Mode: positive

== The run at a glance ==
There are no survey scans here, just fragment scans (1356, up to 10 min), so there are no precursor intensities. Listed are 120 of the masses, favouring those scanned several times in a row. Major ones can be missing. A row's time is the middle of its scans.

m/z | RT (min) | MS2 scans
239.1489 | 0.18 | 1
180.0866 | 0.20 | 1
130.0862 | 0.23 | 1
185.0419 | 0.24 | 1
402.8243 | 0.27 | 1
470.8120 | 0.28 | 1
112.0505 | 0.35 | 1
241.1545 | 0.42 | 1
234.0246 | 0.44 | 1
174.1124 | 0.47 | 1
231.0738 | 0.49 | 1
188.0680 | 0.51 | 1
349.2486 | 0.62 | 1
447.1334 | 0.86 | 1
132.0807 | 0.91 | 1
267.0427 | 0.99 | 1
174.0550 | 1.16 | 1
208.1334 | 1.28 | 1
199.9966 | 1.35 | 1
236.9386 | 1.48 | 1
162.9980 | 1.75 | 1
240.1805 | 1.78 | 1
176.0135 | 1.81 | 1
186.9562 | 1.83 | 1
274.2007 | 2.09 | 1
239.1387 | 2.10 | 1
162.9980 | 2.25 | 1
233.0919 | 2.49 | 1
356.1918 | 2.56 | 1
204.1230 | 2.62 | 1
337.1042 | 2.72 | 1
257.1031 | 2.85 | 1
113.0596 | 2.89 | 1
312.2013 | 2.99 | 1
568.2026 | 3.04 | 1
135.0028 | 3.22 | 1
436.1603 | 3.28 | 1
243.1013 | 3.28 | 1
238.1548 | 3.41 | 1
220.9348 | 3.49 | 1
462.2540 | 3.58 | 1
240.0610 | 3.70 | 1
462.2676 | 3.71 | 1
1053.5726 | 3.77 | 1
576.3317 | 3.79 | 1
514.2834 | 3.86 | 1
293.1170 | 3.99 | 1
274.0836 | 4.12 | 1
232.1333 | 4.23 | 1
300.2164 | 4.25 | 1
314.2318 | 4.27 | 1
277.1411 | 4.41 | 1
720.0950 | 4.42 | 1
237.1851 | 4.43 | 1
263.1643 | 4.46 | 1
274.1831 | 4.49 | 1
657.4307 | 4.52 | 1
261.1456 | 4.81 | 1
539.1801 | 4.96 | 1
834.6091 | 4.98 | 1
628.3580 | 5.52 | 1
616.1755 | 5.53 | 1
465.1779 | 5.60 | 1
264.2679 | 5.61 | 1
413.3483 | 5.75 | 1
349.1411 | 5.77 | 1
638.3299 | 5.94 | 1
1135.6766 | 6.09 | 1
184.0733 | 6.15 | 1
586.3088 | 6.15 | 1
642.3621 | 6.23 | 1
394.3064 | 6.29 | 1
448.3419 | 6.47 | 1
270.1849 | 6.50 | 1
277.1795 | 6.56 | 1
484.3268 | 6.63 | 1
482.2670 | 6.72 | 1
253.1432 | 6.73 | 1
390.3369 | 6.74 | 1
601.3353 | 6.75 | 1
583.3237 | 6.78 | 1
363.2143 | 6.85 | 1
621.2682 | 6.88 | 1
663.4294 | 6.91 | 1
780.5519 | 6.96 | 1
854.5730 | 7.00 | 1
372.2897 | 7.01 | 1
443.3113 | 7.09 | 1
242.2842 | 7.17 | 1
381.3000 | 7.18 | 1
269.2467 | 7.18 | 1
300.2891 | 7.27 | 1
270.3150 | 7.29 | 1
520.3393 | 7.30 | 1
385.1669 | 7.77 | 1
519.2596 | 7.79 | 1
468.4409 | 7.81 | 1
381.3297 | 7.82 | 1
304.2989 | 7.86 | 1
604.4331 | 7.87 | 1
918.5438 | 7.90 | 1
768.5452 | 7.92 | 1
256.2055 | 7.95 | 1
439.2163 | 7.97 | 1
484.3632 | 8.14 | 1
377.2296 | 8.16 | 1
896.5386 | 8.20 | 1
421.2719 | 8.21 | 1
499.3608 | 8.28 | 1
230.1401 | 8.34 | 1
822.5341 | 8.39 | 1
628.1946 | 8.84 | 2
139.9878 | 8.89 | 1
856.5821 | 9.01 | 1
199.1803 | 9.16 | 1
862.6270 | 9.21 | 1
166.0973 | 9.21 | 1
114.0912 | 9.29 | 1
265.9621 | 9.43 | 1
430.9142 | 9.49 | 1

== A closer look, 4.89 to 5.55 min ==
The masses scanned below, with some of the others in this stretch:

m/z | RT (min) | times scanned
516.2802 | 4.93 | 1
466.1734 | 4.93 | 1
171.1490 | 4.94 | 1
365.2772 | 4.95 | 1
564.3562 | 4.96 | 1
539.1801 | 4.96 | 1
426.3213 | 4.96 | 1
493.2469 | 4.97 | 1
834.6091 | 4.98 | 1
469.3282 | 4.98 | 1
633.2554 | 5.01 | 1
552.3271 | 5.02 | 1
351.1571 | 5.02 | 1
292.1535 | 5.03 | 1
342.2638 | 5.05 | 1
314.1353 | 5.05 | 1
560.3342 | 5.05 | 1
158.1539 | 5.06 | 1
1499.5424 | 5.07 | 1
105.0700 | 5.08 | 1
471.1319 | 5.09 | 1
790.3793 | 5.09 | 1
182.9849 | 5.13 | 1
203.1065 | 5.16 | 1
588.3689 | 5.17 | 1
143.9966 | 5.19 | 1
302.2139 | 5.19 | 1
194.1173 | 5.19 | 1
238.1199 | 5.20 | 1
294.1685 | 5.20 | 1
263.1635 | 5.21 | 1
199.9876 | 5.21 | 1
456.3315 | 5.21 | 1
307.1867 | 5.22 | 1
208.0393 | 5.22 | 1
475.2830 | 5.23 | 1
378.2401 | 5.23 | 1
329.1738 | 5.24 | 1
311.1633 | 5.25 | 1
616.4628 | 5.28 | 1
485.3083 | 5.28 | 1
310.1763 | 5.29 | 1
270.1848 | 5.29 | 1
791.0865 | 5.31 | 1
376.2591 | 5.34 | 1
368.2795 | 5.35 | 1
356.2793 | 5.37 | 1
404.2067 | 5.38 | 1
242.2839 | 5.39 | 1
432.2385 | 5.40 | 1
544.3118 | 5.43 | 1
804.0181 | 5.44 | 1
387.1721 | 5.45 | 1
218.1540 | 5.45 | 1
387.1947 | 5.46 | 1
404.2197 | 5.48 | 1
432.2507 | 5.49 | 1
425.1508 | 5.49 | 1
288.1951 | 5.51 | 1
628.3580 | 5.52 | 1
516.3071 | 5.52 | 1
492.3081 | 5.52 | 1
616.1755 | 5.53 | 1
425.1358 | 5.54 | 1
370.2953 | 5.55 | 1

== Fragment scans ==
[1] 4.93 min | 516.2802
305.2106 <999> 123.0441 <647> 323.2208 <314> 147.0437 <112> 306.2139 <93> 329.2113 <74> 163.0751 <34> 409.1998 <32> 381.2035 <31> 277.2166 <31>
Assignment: Likely formula C25H38O10 ([M+NH4]+, ion C25H42NO10+). Confidence 0.96.
Peak formulas, by exact mass: 323.2208 C19H31O4+ (C6H11NO6 lost); 305.2106 C19H29O3+; 147.0437 C9H7O2+; 123.0441 C7H7O2+

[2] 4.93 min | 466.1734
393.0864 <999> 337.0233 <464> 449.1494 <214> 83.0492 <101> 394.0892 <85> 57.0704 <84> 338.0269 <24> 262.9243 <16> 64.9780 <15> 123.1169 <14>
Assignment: Fragments with one fitting formula: 83.0492 C5H7O+, 57.0704 C4H9+. Ranked ion formulas (unconfirmed): C19H32NO10S+, score 0.41; C26H25N3NaO4+, score 0.27; C21H29N3O7P+, score 0.11. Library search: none.

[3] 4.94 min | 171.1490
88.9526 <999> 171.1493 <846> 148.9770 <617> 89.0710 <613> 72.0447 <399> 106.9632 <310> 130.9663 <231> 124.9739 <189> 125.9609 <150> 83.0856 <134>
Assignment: Likely formula C9H18N2O ([M+H]+, ion C9H19N2O+). Some main peaks are unassigned, so the spectrum may be mixed.

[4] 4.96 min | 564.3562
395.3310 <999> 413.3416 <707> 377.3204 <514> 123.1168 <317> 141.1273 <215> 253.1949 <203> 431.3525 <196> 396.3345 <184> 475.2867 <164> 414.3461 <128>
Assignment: Likely formula C28H50O8S ([M+NH4]+, ion C28H54NO8S+).

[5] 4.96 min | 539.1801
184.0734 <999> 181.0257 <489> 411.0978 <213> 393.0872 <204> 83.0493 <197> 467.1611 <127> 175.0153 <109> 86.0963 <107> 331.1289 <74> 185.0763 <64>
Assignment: Fragments with one fitting formula: 86.0963 C5H12N+, 83.0493 C5H7O+. Formula: undetermined. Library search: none.

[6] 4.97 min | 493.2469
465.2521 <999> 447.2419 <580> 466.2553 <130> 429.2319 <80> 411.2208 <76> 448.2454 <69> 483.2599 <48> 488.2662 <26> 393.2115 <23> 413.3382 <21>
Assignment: Mass differences fit CO to 465.2521, CH2O2 to 447.2419. Formula: undetermined. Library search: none.

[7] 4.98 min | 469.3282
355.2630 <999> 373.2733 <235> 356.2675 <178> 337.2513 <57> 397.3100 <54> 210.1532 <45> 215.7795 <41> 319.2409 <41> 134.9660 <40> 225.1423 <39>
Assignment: Likely formula C25H41NO6 ([M+NH4]+, ion C25H45N2O6+). This scan alone may not settle the call. Confidence 0.75.
Peak formulas, by exact mass: 373.2733 C24H37O3+; 355.2630 C24H35O2+; 337.2513 C24H33O+; 319.2409 C24H31+
Ranked candidates for C25H41NO6 [M+NH4]+: CC(CCC(=O)O)C1CCC2C3C(O)CC4CC(OC(N)=O)CCC4(C)C3CC(O)C12C (in silico) 0.16; none of these 0.84

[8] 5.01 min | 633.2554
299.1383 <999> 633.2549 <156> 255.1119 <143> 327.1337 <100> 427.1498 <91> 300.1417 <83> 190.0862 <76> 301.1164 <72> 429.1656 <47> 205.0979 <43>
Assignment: Tentative composition C33H37N4O9+. Confidence 0.66.
Peak formulas, by exact mass: 633.2549 C33H37N4O9+ precursor; 429.1656 C22H25N2O7+; 427.1498 C22H23N2O7+; 327.1337 C18H19N2O4+; 299.1383 C17H19N2O3+; 255.1119 C15H15N2O2+; 205.0979 C11H13N2O2+; 190.0862 C11H12NO2+

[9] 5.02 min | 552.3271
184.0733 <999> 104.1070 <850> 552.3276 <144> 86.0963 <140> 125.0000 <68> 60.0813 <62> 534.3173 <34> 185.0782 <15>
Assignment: A weak lead: LPC 18:2;O2, C26H50NO9P, [M+H]+. Confidence 0.91.
Peak formulas, by exact mass: 552.3276 C26H51NO9P+ precursor; 184.0733 C5H15NO4P+; 125.0000 C2H6O4P+; 104.1070 C5H14NO+; 86.0963 C5H12N+; 60.0813 C3H10N+

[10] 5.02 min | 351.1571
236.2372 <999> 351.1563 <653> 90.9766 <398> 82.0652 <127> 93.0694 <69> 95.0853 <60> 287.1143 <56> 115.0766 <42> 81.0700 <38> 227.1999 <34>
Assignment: Tentative composition C20H24NaO4+. This scan alone may not settle the call. Some main peaks are unassigned, so the spectrum may be mixed.

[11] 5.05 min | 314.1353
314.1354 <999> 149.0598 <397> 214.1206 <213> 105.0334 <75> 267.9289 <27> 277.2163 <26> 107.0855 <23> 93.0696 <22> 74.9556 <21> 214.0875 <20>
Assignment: Tentative composition C16H21NNaO4+. Another ion of the same compound would help confirm this. Confidence 0.75.
Peak formulas, by exact mass: 314.1354 C16H21NNaO4+ precursor; 214.1206 C12H17NNaO+ (C4H4O3 lost); 149.0598 C9H9O2+ (C7H12NNaO2 lost); 107.0855 C8H11+; 105.0334 C7H5O+; 93.0696 C7H9+

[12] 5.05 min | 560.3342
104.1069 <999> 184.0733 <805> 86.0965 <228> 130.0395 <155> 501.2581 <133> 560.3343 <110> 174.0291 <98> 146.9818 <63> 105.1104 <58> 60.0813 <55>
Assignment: Tentative composition C28H51NO8P+. Another ion of the same compound would help confirm this. Confidence 0.50.
Peak formulas, by exact mass: 560.3343 C28H51NO8P+ precursor; 184.0733 C5H15NO4P+; 104.1069 C5H14NO+; 86.0965 C5H12N+; 60.0813 C3H10N+

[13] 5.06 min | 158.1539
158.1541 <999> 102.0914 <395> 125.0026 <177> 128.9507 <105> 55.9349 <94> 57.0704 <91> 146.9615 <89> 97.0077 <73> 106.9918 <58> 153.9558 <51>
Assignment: Likely formula C9H19NO ([M+H]+, ion C9H20NO+).

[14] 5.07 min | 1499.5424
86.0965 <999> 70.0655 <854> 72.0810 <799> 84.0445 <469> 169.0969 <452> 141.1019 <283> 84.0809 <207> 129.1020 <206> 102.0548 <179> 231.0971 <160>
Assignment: Fragments with one fitting formula: 102.0548 C4H8NO2+, 86.0965 C5H12N+, 84.0809 C5H10N+, 84.0445 C4H6NO+, 72.0810 C4H10N+, 70.0655 C4H8N+. Often a marker: 86.0965 (leucine or isoleucine immonium), 84.0809 (lysine or pipecolate immonium), 84.0445 (glutamate or glutamine fragment); isomers are possible. Formula: undetermined. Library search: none.

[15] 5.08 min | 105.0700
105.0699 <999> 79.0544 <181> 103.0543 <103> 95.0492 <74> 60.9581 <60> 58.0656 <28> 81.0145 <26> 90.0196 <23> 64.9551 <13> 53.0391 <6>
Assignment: Ion formula C8H9+; adduct and structure open. This scan alone may not settle the call.

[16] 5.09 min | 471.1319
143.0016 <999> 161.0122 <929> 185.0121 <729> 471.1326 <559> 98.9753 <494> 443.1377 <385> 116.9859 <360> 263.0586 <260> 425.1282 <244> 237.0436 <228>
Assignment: Mass differences fit CO to 443.1377, CH2O2 to 425.1282. Formula: undetermined. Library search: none.

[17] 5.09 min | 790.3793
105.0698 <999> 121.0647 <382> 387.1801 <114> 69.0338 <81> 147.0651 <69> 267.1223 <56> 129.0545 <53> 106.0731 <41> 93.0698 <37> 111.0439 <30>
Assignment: Likely formula C22H26O6 ([2M+NH4]+, ion C44H56NO12+). Another ion of the same compound would help confirm this. Confidence 0.80.
Peak formulas, by exact mass: 387.1801 C22H27O6+; 267.1223 C14H19O5+; 147.0651 C6H11O4+; 129.0545 C6H9O3+; 121.0647 C8H9O+; 105.0698 C8H9+; 69.0338 C4H5O+

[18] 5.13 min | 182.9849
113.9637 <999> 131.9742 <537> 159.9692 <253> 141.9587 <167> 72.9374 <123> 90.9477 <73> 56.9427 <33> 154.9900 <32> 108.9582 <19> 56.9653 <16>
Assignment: Reads as inorganic or metal-containing ion. Confidence 0.80.

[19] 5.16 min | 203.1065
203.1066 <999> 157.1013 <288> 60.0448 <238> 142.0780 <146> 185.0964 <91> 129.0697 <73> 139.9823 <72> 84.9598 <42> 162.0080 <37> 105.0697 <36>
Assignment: Ion formula C13H15O2+; adduct and structure open. Confidence 0.99.
Peak formulas, by exact mass: 203.1066 C13H15O2+ precursor; 185.0964 C13H13O+ (H2O lost); 157.1013 C12H13+ (CH2O2 lost); 142.0780 C11H10+•; 129.0697 C10H9+ (C3H6O2 lost); 105.0697 C8H9+ (C5H6O2 lost)
Ranked candidates for C13H14O2 [M+H]+: Incrustoporin, CCC1C=C(c2ccc(C)cc2)C(=O)O1 0.05; CC1=C(C)C(c2ccc(C)cc2)OC1=O (in silico) 0.05; none of these 0.90

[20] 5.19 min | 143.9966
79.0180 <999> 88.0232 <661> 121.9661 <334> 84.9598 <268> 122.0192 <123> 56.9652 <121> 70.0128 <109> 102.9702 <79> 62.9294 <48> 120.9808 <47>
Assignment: Reads as inorganic or metal-containing ion. This scan alone may not settle the call. Confidence 0.78.

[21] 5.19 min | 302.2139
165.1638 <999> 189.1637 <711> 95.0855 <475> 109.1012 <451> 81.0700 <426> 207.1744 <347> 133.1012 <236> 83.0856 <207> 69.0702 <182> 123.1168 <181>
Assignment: Tentative composition C16H32NO2S+. Confidence 0.81.
Peak formulas, by exact mass: 207.1744 C14H23O+; 189.1637 C14H21+; 165.1638 C12H21+ (C4H11NO2S lost); 133.1012 C10H13+; 123.1168 C9H15+ (C7H17NO2S lost); 109.1012 C8H13+ (C8H19NO2S lost); 95.0855 C7H11+; 83.0856 C6H11+; 81.0700 C6H9+; 69.0702 C5H9+

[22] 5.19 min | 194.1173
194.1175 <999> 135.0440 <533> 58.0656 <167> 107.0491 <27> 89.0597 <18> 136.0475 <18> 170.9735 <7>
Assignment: Tentatively (4-carboxyphenyl)methyl-trimethylazanium, C[N+](C)(C)Cc1ccc(C(=O)O)cc1 (C11H16NO2, [M]+). Confidence 0.58.
Peak formulas, by exact mass: 194.1175 C11H16NO2+ precursor; 135.0440 C8H7O2+ (C3H9N lost); 107.0491 C7H7O+ (C4H9NO lost); 58.0656 C3H8N+ (C8H8O2 lost)
Ranked candidates for C11H16NO2 [M]+: (4-carboxyphenyl)methyl-trimethylazanium, C[N+](C)(C)Cc1ccc(C(=O)O)cc1 0.58; (3-carboxyphenyl)methyl-trimethylazanium, C[N+](C)(C)Cc1cccc(C(=O)O)c1 0.06; none of these 0.36

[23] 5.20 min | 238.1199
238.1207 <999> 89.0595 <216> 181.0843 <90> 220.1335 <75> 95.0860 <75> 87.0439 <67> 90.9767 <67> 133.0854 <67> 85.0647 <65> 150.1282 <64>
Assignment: Fragments with one fitting formula: 150.1282 C10H16N+, 95.0860 C7H11+, 89.0595 C4H9O2+, 87.0439 C4H7O2+, 85.0647 C5H9O+. Often a marker: 89.0595 (polyethylene glycol unit); isomers are possible. Formula: undetermined. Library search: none.

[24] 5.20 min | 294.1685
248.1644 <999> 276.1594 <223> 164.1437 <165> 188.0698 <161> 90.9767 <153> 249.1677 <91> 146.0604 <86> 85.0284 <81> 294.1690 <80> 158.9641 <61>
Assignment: Tentative composition C16H24NO4+. Confidence 0.59.
Peak formulas, by exact mass: 294.1690 C16H24NO4+ precursor; 276.1594 C16H22NO3+ (H2O lost); 248.1644 C15H22NO2+ (CH2O2 lost); 164.1437 C11H18N+ (C5H6O4 lost); 146.0604 C9H8NO+ (C7H16O3 lost); 85.0284 C4H5O2+

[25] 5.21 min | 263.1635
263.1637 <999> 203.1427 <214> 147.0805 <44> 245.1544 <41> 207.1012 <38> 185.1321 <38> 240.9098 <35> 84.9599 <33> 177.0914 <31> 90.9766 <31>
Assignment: Ion formula C16H23O3+; adduct and structure open. Confidence 0.99.
Peak formulas, by exact mass: 263.1637 C16H23O3+ precursor; 245.1544 C16H21O2+ (H2O lost); 207.1012 C12H15O3+ (C4H8 lost); 203.1427 C14H19O+ (C2H4O2 lost); 185.1321 C14H17+ (C2H6O3 lost); 177.0914 C11H13O2+ (C5H10O lost); 147.0805 C10H11O+ (C6H12O2 lost)

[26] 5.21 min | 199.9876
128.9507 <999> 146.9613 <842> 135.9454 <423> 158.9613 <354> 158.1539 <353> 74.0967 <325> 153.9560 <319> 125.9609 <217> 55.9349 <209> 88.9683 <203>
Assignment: Reads as inorganic or metal-containing ion. Confidence 0.80.

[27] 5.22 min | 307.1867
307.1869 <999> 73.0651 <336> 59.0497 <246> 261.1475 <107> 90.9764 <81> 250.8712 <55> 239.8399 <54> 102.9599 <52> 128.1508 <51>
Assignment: Fragments with one fitting formula: 73.0651 C4H9O+, 59.0497 C3H7O+. Formula: undetermined. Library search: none.

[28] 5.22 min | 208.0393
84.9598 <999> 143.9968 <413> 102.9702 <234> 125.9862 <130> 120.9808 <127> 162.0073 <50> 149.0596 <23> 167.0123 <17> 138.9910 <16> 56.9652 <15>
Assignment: Likely calcium adduct ion: CaC7H10N3O2+. Confidence 0.80.

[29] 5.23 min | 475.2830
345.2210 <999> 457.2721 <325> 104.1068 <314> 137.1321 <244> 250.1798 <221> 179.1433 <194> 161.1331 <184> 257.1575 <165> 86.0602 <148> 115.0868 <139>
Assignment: Likely formula C23H42N2O6S ([M+H]+, ion C23H43N2O6S+). Confidence 0.83.
Peak formulas, by exact mass: 457.2721 C23H41N2O5S+ (H2O lost); 345.2210 C17H33N2O3S+ (C6H10O3 lost); 257.1575 C14H25O2S+; 250.1798 C15H24NO2+; 179.1433 C12H19O+; 161.1331 C12H17+; 137.1321 C10H17+; 115.0868 C5H11N2O+; 104.1068 C5H14NO+; 86.0602 C4H8NO+

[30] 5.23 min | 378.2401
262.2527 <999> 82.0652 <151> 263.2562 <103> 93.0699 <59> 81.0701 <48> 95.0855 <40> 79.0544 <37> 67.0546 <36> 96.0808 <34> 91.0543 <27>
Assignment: Ion formula C18H37NO5P+; adduct and structure open.

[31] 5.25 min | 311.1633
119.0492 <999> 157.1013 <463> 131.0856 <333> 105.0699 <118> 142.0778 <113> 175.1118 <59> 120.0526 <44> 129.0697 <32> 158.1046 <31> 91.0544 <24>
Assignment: Tentative composition C20H23O3+. This scan alone may not settle the call. Confidence 0.76.
Peak formulas, by exact mass: 175.1118 C12H15O+ (C8H8O2 lost); 157.1013 C12H13+ (C8H10O3 lost); 142.0778 C11H10+•; 131.0856 C10H11+ (C10H12O3 lost); 119.0492 C8H7O+ (C12H16O2 lost); 105.0699 C8H9+

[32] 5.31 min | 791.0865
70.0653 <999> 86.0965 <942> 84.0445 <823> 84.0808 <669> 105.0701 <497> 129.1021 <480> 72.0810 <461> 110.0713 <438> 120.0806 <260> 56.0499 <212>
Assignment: Fragments with one fitting formula: 120.0806 C8H10N+, 110.0713 C5H8N3+, 105.0701 C8H9+, 86.0965 C5H12N+, 84.0808 C5H10N+, 84.0445 C4H6NO+, 72.0810 C4H10N+, 70.0653 C4H8N+, 56.0499 C3H6N+. Often a marker: 120.0806 (phenylalanine immonium), 110.0713 (histidine immonium), 84.0808 (lysine or pipecolate immonium); isomers are possible. Formula: undetermined. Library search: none.

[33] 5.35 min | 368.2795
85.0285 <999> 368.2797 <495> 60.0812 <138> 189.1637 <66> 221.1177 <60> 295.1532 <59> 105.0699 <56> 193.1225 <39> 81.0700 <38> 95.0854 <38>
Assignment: Ion formula C21H38NO4+; adduct and structure open. Confidence 1.00. Likely class: Fatty Acyls.
Peak formulas, by exact mass: 368.2797 C21H38NO4+ precursor; 189.1637 C14H21+ (C7H17NO4 lost); 105.0699 C8H9+; 85.0285 C4H5O2+; 60.0812 C3H10N+

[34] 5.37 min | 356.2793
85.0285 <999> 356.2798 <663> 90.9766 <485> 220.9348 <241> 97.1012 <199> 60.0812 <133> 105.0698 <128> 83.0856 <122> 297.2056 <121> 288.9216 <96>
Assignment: Level 3: CAR 13:1 | C20H37NO4 | [M+H]+. Double-bond position and branching are not determined.
Peak formulas, by exact mass: 356.2798 C20H38NO4+ precursor; 297.2056 C17H29O4+ (C3H9N lost); 105.0698 C8H9+; 97.1012 C7H13+; 85.0285 C4H5O2+; 83.0856 C6H11+; 60.0812 C3H10N+

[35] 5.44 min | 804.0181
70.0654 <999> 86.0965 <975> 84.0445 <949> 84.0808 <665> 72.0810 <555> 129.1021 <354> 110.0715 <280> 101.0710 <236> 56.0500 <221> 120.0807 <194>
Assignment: Fragments with one fitting formula: 120.0807 C8H10N+, 101.0710 C4H9N2O+, 86.0965 C5H12N+, 84.0808 C5H10N+, 84.0445 C4H6NO+, 72.0810 C4H10N+, 70.0654 C4H8N+, 56.0500 C3H6N+. Often a marker: 120.0807 (phenylalanine immonium), 86.0965 (leucine or isoleucine immonium), 84.0808 (lysine or pipecolate immonium); isomers are possible. Formula: undetermined. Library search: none.

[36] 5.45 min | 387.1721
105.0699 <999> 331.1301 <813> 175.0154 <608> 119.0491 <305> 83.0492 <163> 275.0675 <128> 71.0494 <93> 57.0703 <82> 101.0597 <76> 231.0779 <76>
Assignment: Fragments with one fitting formula: 105.0699 C8H9+, 101.0597 C5H9O2+, 83.0492 C5H7O+, 71.0494 C4H7O+, 57.0703 C4H9+. Formula: undetermined. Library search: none.

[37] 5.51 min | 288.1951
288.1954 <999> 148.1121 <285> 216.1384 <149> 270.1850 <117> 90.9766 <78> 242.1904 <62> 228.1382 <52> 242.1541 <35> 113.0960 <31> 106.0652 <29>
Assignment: Precursor ion composition C18H26NO2+; no structure assigned.
Peak formulas, by exact mass: 288.1954 C18H26NO2+ precursor; 270.1850 C18H24NO+ (H2O lost); 242.1904 C17H24N+ (CH2O2 lost); 242.1541 C16H20NO+ (C2H6O lost); 228.1382 C15H18NO+ (C3H8O lost); 216.1384 C14H18NO+ (C4H8O lost); 148.1121 C10H14N+ (C8H12O2 lost); 113.0960 C7H13O+ (C11H13NO lost); 106.0652 C7H8N+ (C11H18O2 lost)

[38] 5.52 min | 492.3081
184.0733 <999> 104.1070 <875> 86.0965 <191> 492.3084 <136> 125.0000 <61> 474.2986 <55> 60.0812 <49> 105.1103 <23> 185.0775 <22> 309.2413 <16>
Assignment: [M+H]+ of LPC 16:2, C24H46NO7P (rule-based lipid annotation). The chain is known only by its carbons and double bonds.
Peak formulas, by exact mass: 492.3084 C24H47NO7P+ precursor; 474.2986 C24H45NO6P+ (H2O lost); 184.0733 C5H15NO4P+; 125.0000 C2H6O4P+; 104.1070 C5H14NO+; 86.0965 C5H12N+; 60.0812 C3H10N+

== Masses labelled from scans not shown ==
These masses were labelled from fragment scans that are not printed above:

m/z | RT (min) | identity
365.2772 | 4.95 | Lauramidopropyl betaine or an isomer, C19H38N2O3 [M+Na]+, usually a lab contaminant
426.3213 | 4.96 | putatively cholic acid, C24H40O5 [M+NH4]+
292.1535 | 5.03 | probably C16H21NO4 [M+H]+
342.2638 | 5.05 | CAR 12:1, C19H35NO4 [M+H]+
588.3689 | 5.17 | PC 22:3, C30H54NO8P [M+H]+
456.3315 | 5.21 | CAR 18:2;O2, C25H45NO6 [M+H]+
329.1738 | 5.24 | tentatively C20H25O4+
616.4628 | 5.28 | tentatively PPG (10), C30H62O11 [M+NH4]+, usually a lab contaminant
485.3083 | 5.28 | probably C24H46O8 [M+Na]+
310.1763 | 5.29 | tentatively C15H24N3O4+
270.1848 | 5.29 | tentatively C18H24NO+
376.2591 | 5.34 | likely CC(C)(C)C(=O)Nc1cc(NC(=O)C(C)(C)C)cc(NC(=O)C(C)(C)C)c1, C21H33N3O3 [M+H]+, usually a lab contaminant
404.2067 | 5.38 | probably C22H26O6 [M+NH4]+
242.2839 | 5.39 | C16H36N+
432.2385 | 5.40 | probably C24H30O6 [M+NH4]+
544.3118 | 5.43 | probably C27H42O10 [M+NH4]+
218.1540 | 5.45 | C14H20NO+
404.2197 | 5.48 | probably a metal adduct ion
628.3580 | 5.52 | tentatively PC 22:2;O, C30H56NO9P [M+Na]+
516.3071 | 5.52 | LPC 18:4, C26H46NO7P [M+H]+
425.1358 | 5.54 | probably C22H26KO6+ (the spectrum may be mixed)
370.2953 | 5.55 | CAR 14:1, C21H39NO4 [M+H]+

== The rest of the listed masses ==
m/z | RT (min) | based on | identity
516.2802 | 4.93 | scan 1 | probably C25H38O10 [M+NH4]+
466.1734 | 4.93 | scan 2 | unknown
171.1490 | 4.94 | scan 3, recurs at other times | probably C9H18N2O [M+H]+ (the spectrum may be mixed) (perhaps background, or a peak's tail)
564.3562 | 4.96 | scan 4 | probably C28H50O8S [M+NH4]+
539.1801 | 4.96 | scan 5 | unknown
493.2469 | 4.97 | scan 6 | unknown
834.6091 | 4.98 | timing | probably [2M+NH4]+ of the molecule that gives 426.3213 (putatively cholic acid)
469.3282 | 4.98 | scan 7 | probably C25H41NO6 [M+NH4]+
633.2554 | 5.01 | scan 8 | tentatively C33H37N4O9+
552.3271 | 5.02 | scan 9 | tentatively LPC 18:2;O2, C26H50NO9P [M+H]+
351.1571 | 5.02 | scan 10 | tentatively C20H24NaO4+ (the spectrum may be mixed)
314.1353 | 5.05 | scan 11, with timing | probably [M+Na]+ of the molecule that gives 292.1535 (C16H21NO4)
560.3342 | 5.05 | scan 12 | tentatively C28H51NO8P+
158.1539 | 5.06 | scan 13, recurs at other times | probably C9H19NO [M+H]+ (perhaps background, or a peak's tail)
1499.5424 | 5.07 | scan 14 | unknown
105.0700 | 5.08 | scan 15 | probably C8H9+
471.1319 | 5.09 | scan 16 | unknown
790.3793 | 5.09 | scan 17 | probably C22H26O6 [2M+NH4]+
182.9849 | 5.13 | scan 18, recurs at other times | probably an inorganic or metal-containing ion (perhaps background, or a peak's tail)
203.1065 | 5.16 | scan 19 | C13H15O2+
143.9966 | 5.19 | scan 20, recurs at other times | probably an inorganic or metal-containing ion (perhaps background, or a peak's tail)
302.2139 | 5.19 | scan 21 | tentatively C16H32NO2S+
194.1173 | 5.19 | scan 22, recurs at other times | tentatively (4-carboxyphenyl)methyl-trimethylazanium, C11H16NO2 [M]+, usually a lab contaminant (perhaps background, or a peak's tail)
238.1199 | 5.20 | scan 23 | unknown
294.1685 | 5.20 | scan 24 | tentatively C16H24NO4+
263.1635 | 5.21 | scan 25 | C16H23O3+
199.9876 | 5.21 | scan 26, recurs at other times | probably an inorganic or metal-containing ion (perhaps background, or a peak's tail)
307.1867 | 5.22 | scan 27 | unknown
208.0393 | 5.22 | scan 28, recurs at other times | probably a calcium adduct ion (perhaps background, or a peak's tail)
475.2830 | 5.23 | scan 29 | probably C23H42N2O6S [M+H]+
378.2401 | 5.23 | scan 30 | probably C18H37NO5P+
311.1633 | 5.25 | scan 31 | tentatively C20H23O3+
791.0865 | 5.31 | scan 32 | unknown
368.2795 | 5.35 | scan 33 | C21H38NO4+
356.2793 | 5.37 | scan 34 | CAR 13:1, C20H37NO4 [M+H]+
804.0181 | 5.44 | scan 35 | unknown
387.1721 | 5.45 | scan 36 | unknown
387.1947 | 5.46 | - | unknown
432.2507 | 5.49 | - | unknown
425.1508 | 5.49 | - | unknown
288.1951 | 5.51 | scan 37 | C18H26NO2+
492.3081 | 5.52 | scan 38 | LPC 16:2, C24H46NO7P [M+H]+
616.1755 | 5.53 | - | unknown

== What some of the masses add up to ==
- At 4.96 min, 2 masses probably come from one molecule, putatively cholic acid (C24H40O5): 426.3213 [M+NH4]+ and 834.6091 [2M+NH4]+.
- At 5.03 min, 2 masses probably come from one molecule, C16H21NO4: 292.1535 [M+H]+ and 314.1353 [M+Na]+.